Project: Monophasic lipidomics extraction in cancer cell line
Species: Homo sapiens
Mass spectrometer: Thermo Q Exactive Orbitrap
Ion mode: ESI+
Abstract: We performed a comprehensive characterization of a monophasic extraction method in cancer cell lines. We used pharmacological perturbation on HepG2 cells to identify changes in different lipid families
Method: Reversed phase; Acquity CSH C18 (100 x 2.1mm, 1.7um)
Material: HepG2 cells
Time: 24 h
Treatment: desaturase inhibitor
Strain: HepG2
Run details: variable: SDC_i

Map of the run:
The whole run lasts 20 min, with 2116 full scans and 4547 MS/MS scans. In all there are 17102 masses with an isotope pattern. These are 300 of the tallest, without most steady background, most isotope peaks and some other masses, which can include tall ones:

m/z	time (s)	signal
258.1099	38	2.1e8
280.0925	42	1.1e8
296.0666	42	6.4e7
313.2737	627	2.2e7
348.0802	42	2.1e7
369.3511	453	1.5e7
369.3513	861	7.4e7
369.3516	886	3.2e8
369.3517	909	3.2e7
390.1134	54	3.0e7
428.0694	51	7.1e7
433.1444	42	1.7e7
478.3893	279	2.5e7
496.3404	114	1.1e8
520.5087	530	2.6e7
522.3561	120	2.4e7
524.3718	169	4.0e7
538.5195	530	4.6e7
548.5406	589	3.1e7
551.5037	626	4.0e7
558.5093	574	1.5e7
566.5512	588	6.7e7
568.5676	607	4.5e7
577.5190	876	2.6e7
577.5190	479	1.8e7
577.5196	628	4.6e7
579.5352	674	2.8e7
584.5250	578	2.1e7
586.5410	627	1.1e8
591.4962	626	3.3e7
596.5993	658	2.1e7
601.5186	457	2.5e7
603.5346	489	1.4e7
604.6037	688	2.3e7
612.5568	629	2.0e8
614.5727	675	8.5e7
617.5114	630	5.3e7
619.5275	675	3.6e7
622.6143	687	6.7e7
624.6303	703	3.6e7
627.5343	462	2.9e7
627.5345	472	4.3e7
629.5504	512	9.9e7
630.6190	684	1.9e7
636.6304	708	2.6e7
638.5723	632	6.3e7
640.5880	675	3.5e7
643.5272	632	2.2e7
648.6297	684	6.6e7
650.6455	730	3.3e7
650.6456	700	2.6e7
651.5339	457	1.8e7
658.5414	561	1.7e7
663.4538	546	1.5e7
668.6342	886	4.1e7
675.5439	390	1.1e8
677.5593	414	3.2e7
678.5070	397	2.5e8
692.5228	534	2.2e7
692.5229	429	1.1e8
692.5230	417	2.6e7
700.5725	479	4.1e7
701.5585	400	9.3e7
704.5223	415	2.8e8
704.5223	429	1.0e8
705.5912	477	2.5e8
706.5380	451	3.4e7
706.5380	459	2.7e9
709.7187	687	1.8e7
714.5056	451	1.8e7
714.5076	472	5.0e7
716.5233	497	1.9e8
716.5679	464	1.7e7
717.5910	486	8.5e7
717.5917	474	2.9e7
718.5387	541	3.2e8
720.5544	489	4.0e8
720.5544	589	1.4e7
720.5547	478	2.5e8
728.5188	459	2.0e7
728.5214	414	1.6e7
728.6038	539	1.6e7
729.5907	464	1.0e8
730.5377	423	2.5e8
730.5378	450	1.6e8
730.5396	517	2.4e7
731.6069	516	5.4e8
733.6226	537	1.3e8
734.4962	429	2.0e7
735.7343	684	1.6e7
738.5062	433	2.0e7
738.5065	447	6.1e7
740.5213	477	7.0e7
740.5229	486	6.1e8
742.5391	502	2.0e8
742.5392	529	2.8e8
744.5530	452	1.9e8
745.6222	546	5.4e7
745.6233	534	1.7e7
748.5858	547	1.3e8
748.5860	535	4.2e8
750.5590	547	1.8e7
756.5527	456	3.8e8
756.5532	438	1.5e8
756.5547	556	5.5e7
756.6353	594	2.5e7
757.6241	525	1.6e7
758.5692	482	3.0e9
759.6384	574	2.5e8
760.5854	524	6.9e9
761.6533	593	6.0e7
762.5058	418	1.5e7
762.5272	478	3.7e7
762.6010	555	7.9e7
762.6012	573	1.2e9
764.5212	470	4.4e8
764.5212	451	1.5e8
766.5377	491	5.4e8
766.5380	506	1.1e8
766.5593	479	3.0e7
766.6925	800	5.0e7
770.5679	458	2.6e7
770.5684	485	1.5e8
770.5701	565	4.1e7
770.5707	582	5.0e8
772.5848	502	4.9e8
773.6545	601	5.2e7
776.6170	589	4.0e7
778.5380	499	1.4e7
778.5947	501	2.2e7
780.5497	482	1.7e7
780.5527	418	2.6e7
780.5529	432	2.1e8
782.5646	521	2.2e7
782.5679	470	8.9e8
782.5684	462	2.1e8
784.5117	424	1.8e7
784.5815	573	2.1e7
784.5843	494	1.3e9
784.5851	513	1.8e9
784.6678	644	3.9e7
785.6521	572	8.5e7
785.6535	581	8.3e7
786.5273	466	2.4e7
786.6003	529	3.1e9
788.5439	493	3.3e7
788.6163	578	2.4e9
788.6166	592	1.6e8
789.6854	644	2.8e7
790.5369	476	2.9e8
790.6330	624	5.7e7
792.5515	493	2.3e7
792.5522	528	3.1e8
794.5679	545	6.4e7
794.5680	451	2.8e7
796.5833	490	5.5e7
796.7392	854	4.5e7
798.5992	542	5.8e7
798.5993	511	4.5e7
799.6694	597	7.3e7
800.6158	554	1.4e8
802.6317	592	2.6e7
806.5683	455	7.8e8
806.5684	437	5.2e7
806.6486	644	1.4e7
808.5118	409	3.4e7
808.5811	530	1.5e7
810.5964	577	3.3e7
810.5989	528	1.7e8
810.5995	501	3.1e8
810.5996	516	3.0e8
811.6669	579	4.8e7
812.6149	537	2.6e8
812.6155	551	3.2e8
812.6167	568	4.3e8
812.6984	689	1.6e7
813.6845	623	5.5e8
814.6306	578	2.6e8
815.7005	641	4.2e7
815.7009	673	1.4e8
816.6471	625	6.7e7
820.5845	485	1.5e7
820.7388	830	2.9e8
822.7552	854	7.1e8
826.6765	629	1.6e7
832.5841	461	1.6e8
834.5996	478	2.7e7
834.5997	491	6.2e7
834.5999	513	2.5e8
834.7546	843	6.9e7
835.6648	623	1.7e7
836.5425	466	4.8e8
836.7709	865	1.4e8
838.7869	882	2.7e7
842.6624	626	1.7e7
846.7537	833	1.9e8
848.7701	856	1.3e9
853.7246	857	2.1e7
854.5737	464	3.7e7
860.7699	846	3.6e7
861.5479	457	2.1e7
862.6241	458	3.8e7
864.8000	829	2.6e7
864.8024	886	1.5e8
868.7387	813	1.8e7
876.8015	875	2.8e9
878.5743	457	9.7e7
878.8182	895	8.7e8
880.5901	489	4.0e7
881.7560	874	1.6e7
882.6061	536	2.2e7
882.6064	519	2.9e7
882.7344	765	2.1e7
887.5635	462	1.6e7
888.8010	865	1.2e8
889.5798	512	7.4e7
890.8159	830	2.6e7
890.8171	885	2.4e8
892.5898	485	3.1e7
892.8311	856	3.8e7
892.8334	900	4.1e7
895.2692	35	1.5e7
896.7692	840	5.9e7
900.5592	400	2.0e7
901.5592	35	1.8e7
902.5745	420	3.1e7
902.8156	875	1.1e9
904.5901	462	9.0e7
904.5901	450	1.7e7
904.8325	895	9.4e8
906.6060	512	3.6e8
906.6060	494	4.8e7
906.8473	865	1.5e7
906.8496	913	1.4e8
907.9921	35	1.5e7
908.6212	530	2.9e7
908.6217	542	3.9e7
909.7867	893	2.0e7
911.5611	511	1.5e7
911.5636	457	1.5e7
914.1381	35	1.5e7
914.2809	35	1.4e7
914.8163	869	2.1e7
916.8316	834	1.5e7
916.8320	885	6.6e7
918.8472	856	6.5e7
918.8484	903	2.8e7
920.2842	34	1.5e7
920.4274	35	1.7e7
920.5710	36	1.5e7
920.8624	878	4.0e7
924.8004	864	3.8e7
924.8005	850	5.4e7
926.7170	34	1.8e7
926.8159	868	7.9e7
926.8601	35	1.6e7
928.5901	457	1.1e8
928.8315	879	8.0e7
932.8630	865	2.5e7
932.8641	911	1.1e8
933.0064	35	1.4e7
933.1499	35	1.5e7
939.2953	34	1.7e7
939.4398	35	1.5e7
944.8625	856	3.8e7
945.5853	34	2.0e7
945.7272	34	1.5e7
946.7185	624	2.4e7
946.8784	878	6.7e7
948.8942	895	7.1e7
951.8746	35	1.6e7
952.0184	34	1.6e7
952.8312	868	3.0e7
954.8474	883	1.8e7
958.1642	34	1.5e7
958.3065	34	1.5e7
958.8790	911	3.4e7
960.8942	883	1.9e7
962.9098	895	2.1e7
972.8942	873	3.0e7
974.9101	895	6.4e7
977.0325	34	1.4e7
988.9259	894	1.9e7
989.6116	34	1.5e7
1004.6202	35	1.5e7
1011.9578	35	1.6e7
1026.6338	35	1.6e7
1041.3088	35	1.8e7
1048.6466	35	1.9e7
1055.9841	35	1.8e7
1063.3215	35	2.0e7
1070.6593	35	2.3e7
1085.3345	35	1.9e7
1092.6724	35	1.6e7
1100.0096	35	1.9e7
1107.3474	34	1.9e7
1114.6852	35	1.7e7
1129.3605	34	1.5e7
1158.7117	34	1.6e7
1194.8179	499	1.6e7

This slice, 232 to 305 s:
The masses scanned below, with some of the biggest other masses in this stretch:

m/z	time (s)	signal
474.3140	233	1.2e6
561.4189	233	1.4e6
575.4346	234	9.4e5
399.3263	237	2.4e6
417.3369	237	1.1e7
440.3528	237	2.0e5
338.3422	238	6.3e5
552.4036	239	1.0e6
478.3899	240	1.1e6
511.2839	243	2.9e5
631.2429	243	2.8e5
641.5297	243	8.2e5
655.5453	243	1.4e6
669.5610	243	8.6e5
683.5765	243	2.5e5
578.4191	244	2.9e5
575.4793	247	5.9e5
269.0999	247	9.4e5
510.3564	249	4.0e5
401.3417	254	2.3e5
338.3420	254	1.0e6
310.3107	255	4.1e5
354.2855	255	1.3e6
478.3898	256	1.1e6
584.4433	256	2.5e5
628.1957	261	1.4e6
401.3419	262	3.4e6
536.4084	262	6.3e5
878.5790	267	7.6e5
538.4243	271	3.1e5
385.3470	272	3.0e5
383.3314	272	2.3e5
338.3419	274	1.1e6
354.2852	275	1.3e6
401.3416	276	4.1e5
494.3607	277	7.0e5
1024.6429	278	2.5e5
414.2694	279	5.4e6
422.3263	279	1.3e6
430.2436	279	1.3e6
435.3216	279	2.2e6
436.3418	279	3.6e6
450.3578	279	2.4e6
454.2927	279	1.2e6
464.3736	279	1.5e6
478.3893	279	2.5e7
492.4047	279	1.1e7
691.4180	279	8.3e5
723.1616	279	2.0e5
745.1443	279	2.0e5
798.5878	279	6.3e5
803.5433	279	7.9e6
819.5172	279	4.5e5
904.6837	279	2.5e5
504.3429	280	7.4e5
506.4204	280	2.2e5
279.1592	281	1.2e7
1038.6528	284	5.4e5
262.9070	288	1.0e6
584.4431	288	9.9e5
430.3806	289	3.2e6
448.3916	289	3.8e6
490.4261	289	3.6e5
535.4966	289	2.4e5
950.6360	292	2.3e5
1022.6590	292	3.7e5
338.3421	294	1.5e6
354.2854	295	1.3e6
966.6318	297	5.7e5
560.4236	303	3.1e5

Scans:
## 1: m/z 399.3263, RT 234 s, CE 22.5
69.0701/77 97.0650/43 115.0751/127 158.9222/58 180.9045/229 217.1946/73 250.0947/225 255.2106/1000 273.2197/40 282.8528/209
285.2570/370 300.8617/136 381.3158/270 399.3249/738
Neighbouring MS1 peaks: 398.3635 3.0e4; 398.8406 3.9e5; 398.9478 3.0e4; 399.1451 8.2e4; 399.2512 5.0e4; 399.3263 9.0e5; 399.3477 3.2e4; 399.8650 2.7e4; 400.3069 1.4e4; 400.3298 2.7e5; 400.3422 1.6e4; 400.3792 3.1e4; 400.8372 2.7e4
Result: Losses from the precursor: H2O to 381.3158. C27H43O2+; most likely C27H42O2 as [M+H]+. No structure assigned. Confidence 0.78.
Structure candidates for C27H42O2 [M+H]+, most likely first:
10% CC1CCC2(OC1)OC1CC3C4CC=C5CCCCC5(C)C4CCC3(C)C1C2C (in silico)
90% something else

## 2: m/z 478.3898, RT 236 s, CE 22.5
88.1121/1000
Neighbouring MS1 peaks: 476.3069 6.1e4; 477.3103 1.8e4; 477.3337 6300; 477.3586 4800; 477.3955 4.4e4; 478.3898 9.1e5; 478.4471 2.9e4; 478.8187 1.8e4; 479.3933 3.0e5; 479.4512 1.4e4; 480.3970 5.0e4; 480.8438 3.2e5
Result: Ion formula C29H52NO4+; adduct and structure open. Confidence 0.97.

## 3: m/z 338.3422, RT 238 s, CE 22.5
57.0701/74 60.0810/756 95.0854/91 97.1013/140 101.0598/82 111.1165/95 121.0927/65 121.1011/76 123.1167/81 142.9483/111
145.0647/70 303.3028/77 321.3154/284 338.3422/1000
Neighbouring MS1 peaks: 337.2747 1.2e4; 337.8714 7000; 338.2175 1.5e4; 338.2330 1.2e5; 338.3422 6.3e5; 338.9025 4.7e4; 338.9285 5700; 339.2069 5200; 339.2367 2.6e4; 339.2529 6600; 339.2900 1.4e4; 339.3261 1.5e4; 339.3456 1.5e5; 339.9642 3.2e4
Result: Ion formula C22H44NO+; adduct and structure open. Confidence 1.00.

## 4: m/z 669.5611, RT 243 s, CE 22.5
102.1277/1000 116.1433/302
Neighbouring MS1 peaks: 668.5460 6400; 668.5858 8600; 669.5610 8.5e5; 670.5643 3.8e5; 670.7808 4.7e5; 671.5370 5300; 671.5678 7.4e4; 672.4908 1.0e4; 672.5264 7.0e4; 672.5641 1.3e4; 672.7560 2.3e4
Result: By mass alone: 116.1433 C7H18N+, 102.1277 C6H16N+. No formula scored well. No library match.

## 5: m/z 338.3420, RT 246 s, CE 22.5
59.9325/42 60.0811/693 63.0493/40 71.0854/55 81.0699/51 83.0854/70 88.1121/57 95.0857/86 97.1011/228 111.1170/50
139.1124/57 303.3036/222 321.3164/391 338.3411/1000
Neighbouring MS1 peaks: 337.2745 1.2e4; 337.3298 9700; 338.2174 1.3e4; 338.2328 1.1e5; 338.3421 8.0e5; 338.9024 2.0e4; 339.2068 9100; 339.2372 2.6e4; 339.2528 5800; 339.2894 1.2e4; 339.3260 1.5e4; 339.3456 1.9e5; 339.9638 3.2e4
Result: C22H44NO+; most likely C22H43NO as [M+H]+. No structure assigned. Confidence 0.71.

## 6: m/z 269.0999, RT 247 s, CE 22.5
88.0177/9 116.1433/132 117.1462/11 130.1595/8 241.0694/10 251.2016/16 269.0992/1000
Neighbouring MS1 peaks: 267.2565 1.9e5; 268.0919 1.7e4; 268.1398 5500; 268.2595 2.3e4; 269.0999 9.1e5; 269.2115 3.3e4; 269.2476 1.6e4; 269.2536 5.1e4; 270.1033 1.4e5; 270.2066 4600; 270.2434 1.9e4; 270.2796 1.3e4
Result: No formula scored well. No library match.

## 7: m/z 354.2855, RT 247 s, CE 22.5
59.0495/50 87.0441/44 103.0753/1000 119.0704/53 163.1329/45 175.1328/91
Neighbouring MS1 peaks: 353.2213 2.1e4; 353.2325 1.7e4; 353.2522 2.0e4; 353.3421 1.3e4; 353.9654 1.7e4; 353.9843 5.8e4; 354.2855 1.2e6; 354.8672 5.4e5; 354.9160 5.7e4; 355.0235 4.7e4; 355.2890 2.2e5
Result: C17H40NO6+; most likely C17H36O6 as [M+NH4]+. No structure assigned. Confidence 0.92. Likely class: Organooxygen compounds.
Structure candidates for C17H36O6 [M+NH4]+, most likely first:
28% CCCCOCCOCCOCOCCOCCOCCCC
72% something else

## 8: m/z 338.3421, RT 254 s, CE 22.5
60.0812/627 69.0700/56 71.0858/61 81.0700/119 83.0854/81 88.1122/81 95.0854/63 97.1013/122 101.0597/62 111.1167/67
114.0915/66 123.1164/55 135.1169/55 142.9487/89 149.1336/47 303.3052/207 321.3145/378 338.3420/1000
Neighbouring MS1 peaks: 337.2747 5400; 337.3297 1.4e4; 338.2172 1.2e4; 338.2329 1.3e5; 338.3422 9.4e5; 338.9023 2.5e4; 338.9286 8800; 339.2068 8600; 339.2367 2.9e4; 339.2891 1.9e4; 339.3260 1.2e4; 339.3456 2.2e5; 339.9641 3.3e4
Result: C22H44NO+; most likely C22H43NO as [M+H]+. No structure assigned. Confidence 0.71.

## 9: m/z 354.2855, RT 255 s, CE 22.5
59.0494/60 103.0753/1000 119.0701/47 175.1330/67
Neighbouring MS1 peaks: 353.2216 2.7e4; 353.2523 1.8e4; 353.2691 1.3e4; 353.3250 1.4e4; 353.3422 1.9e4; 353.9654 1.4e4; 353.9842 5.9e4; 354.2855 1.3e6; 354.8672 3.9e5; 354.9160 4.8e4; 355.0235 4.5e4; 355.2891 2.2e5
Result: C17H40NO6+; most likely C17H36O6 as [M+NH4]+. No structure assigned. Confidence 0.93. Likely class: Organooxygen compounds.
Structure candidates for C17H36O6 [M+NH4]+, most likely first:
28% CCCCOCCOCCOCOCCOCCOCCCC
72% something else

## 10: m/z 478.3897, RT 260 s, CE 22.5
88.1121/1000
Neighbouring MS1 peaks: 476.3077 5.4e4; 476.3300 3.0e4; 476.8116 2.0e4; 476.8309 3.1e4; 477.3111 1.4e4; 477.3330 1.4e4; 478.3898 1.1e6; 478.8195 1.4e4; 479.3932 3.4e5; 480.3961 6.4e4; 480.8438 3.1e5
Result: Ion formula C29H52NO4+; adduct and structure open. Confidence 0.97.

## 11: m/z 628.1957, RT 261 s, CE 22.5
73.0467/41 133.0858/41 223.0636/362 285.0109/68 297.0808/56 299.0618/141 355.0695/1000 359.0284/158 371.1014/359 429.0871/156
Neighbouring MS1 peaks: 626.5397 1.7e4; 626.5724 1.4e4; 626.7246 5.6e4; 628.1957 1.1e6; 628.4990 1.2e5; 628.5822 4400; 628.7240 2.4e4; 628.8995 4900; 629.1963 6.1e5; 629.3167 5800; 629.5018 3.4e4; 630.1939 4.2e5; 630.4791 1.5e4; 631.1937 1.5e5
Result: Reads as siloxane background ion. Confidence 0.95.

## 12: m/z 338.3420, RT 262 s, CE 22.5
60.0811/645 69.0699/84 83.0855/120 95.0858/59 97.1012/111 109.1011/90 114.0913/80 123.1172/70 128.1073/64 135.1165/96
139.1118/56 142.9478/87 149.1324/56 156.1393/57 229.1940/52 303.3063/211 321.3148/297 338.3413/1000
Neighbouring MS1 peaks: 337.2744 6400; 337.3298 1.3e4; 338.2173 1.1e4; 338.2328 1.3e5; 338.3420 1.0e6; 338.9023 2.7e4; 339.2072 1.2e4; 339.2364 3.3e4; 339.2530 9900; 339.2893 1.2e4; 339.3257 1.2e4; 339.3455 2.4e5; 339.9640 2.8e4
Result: Ion formula C22H44NO+; adduct and structure open. Confidence 1.00.

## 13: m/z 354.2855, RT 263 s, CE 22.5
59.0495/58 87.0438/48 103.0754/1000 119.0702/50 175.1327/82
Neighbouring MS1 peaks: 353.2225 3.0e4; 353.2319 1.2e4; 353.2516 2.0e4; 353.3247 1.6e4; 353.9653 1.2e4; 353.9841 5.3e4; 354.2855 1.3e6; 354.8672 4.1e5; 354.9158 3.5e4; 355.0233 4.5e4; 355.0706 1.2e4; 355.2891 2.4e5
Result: C17H40NO6+; most likely C17H36O6 as [M+NH4]+. No structure assigned. Confidence 0.93. Likely class: Organooxygen compounds.
Structure candidates for C17H36O6 [M+NH4]+, most likely first:
28% CCCCOCCOCCOCOCCOCCOCCCC
72% something else

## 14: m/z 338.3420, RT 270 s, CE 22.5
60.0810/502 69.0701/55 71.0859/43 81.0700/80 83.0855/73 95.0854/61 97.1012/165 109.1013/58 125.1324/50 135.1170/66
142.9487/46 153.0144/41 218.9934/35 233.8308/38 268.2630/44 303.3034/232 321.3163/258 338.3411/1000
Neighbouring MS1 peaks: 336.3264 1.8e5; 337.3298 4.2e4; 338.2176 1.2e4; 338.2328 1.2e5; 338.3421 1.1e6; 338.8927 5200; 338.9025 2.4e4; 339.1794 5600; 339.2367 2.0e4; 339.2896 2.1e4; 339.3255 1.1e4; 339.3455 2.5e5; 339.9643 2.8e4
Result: Ion formula C22H44NO+; adduct and structure open. Confidence 1.00.

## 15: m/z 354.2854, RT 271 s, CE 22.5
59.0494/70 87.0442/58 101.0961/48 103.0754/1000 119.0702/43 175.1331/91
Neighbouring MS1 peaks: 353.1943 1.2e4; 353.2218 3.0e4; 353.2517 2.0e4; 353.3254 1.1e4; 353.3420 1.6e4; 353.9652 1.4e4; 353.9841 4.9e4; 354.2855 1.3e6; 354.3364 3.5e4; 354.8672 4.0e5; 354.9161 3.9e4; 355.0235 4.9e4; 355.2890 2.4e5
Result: C17H40NO6+; most likely C17H36O6 as [M+NH4]+. No structure assigned. Confidence 0.93.
Structure candidates for C17H36O6 [M+NH4]+, most likely first:
28% CCCCOCCOCCOCOCCOCCOCCCC
72% something else

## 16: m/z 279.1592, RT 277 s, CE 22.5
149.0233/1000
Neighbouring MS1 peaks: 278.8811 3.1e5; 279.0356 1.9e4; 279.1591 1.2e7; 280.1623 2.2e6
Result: C16H23O4+; most likely C16H22O4 as [M+H]+. No structure assigned. Confidence 0.79. Likely class: Benzene and substituted derivatives.
Structure candidates for C16H22O4 [M+H]+, most likely first:
38% Dibutyl phthalate, CCCCOC(=O)c1ccccc1C(=O)OCCCC
12% Octyl hydrogen phthalate, CCCCCCCCOC(=O)c1ccccc1C(=O)O
7% Butyl isobutyl phthalate, CCCCOC(=O)c1ccccc1C(=O)OCC(C)C
7% Diisobutyl phthalate, CC(C)COC(=O)c1ccccc1C(=O)OCC(C)C
36% something else

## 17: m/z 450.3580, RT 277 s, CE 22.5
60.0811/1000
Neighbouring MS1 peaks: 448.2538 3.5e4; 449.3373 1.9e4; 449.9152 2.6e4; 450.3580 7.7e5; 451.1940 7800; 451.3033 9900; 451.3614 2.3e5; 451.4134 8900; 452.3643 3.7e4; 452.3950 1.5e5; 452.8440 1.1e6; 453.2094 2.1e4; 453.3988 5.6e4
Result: Tentative composition C27H48NO4+. Confidence 0.61.

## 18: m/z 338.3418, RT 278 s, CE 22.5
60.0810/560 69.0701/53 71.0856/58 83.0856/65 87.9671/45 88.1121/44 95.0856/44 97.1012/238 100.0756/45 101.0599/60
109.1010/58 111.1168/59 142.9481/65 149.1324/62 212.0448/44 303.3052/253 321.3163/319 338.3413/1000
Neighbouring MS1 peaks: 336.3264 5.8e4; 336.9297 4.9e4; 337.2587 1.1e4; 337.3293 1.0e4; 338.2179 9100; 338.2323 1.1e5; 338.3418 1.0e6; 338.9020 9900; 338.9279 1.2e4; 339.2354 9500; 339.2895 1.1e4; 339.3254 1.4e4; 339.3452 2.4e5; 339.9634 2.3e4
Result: C22H44NO+; most likely C22H43NO as [M+H]+. No structure assigned. Confidence 0.71.

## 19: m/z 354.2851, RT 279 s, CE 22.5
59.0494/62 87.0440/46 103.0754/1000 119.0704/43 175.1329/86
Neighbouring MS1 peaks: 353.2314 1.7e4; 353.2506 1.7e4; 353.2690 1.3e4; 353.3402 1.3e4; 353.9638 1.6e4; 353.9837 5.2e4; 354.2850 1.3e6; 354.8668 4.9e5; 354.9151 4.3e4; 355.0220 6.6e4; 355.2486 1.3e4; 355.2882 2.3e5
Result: C17H40NO6+; most likely C17H36O6 as [M+NH4]+. No structure assigned. Confidence 0.93. Likely class: Organooxygen compounds.
Structure candidates for C17H36O6 [M+NH4]+, most likely first:
28% CCCCOCCOCCOCOCCOCCOCCCC
72% something else

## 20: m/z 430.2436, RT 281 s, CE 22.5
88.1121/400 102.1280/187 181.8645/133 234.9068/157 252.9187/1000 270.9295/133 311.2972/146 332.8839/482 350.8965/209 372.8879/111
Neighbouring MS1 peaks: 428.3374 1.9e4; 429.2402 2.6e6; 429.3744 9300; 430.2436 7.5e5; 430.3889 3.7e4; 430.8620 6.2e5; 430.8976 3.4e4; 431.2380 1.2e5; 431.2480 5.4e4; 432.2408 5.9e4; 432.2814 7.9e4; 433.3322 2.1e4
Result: By mass alone: 102.1280 C6H16N+, 88.1121 C5H14N+. No formula scored well. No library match.

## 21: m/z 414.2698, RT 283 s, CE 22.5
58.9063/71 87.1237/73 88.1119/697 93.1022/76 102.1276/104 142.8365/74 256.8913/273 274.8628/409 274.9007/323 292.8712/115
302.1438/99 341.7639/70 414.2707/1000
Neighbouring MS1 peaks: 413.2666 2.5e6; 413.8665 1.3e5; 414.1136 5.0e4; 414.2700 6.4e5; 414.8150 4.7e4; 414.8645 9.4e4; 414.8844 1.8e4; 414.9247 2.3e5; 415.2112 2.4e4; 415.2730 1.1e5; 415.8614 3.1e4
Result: Tentative composition C24H38NaO4+. What was isolated is the M+1 isotope of that ion.

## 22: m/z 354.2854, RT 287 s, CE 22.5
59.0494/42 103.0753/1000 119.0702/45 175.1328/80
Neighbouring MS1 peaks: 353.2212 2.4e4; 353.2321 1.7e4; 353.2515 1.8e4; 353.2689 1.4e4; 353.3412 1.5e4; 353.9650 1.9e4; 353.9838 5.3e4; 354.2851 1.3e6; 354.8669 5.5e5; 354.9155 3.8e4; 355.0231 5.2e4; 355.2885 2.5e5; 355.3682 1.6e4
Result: C17H40NO6+; most likely C17H36O6 as [M+NH4]+. No structure assigned. Confidence 0.93.
Structure candidates for C17H36O6 [M+NH4]+, most likely first:
28% CCCCOCCOCCOCOCCOCCOCCCC
72% something else

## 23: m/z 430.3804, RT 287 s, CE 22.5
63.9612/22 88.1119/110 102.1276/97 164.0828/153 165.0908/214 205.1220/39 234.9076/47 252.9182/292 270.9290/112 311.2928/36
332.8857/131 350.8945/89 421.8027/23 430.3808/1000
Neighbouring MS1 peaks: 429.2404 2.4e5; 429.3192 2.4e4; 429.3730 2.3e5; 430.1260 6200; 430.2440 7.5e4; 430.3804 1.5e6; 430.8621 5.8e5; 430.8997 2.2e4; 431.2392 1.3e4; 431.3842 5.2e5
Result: By mass alone: 102.1276 C6H16N+, 88.1119 C5H14N+. No formula scored well. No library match.

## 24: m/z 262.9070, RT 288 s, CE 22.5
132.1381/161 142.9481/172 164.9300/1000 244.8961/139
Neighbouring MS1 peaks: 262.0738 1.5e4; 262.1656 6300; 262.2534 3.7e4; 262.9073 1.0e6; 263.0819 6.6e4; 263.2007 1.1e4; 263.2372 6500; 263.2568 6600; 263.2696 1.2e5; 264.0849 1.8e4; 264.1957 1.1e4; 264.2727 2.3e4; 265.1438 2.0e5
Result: Reads as inorganic or metal-containing ion. Confidence 0.80.

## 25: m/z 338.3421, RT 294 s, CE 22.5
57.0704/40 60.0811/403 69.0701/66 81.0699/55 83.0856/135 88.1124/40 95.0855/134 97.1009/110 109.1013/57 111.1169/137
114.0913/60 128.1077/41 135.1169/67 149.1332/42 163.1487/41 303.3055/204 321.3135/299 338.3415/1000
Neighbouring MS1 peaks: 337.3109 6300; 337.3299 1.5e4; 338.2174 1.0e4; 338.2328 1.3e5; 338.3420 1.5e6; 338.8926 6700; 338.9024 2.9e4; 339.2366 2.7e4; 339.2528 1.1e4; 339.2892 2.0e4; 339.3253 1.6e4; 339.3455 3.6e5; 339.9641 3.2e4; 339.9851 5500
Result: Ion formula C22H44NO+; adduct and structure open. Confidence 1.00.

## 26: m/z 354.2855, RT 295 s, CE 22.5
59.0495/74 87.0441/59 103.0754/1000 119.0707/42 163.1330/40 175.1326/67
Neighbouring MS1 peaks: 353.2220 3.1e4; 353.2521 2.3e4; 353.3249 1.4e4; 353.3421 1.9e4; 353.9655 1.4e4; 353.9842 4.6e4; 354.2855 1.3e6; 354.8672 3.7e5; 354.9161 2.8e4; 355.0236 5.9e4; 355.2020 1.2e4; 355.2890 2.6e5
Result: C17H40NO6+; most likely C17H36O6 as [M+NH4]+. No structure assigned. Confidence 0.93.
Structure candidates for C17H36O6 [M+NH4]+, most likely first:
28% CCCCOCCOCCOCOCCOCCOCCCC
72% something else

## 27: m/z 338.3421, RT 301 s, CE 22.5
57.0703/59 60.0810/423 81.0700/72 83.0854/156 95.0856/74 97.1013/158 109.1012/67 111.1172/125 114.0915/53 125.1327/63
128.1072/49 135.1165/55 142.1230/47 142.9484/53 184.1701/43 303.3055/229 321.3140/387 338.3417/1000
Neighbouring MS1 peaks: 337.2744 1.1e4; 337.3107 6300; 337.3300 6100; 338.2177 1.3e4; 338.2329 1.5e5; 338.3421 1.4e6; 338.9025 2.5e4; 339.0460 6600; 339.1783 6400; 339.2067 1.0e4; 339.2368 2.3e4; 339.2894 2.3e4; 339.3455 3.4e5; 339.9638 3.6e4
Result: C22H44NO+; most likely C22H43NO as [M+H]+. No structure assigned. Confidence 0.94. Likely class: Fatty Acyls.

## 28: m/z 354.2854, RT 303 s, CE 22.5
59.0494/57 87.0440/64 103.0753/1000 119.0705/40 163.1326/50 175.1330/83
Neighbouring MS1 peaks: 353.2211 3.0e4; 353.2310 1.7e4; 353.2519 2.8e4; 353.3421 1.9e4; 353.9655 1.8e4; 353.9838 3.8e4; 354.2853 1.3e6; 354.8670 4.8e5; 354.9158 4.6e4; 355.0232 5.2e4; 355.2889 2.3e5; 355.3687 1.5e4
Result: C17H40NO6+; most likely C17H36O6 as [M+NH4]+. No structure assigned. Confidence 0.93.
Structure candidates for C17H36O6 [M+NH4]+, most likely first:
28% CCCCOCCOCCOCOCCOCCOCCCC
72% something else

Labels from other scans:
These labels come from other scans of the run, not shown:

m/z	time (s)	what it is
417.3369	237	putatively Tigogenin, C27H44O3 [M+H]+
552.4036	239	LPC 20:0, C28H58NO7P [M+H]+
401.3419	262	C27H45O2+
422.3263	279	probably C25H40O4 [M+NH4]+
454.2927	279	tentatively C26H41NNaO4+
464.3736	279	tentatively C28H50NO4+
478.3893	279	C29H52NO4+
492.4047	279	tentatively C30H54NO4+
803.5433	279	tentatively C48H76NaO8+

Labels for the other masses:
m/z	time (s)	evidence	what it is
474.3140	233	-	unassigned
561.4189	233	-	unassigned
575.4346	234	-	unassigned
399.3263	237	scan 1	probably C27H42O2 [M+H]+
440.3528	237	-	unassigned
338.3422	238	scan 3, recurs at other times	C22H44NO+ (perhaps background, or a peak's tail)
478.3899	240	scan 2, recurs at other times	C29H52NO4+ (perhaps background, or a peak's tail)
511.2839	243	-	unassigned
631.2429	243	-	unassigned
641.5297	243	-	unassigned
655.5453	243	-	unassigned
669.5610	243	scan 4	unassigned
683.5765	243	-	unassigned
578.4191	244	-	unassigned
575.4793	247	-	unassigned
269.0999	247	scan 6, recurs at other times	unassigned (perhaps background, or a peak's tail)
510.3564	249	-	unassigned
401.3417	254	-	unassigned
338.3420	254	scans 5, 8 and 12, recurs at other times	probably C22H43NO [M+H]+ (perhaps background, or a peak's tail)
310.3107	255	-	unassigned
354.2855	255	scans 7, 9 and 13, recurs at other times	probably C17H36O6 [M+NH4]+ (perhaps background, or a peak's tail)
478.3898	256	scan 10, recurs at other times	C29H52NO4+ (perhaps background, or a peak's tail)
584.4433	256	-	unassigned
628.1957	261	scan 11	probably a siloxane background ion
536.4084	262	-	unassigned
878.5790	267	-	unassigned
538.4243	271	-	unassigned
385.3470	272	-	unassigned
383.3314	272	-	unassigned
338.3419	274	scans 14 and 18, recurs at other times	probably C22H43NO [M+H]+ (perhaps background, or a peak's tail)
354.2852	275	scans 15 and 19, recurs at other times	probably C17H36O6 [M+NH4]+ (perhaps background, or a peak's tail)
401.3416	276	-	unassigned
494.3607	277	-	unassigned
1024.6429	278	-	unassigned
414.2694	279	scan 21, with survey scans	probably an isotope peak of 413.2661
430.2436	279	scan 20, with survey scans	probably an isotope peak of 429.2401
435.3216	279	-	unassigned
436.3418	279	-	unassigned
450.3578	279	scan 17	tentatively C27H48NO4+
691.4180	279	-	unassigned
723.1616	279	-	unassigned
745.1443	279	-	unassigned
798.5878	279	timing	probably [M+NH4]+ of the molecule that gives 803.5433 (tentatively C48H76O8)
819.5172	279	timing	probably [M+K]+ of the molecule that gives 803.5433 (tentatively C48H76O8)
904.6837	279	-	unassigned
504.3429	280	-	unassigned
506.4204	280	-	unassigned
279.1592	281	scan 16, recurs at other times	probably C16H22O4 [M+H]+ (perhaps background, or a peak's tail)
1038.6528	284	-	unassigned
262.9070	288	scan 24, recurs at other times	probably an inorganic or metal-containing ion (perhaps background, or a peak's tail)
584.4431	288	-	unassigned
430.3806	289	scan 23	unassigned
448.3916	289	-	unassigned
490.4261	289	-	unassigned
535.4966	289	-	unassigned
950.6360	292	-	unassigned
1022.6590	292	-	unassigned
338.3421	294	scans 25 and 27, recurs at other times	probably C22H43NO [M+H]+ (perhaps background, or a peak's tail)
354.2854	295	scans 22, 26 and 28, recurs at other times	probably C17H36O6 [M+NH4]+ (perhaps background, or a peak's tail)
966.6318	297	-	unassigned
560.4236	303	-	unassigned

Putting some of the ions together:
- At 279 s, 3 masses probably come from one molecule, C48H76O8: 803.5433 [M+Na]+, 798.5878 [M+NH4]+ and 819.5172 [M+K]+.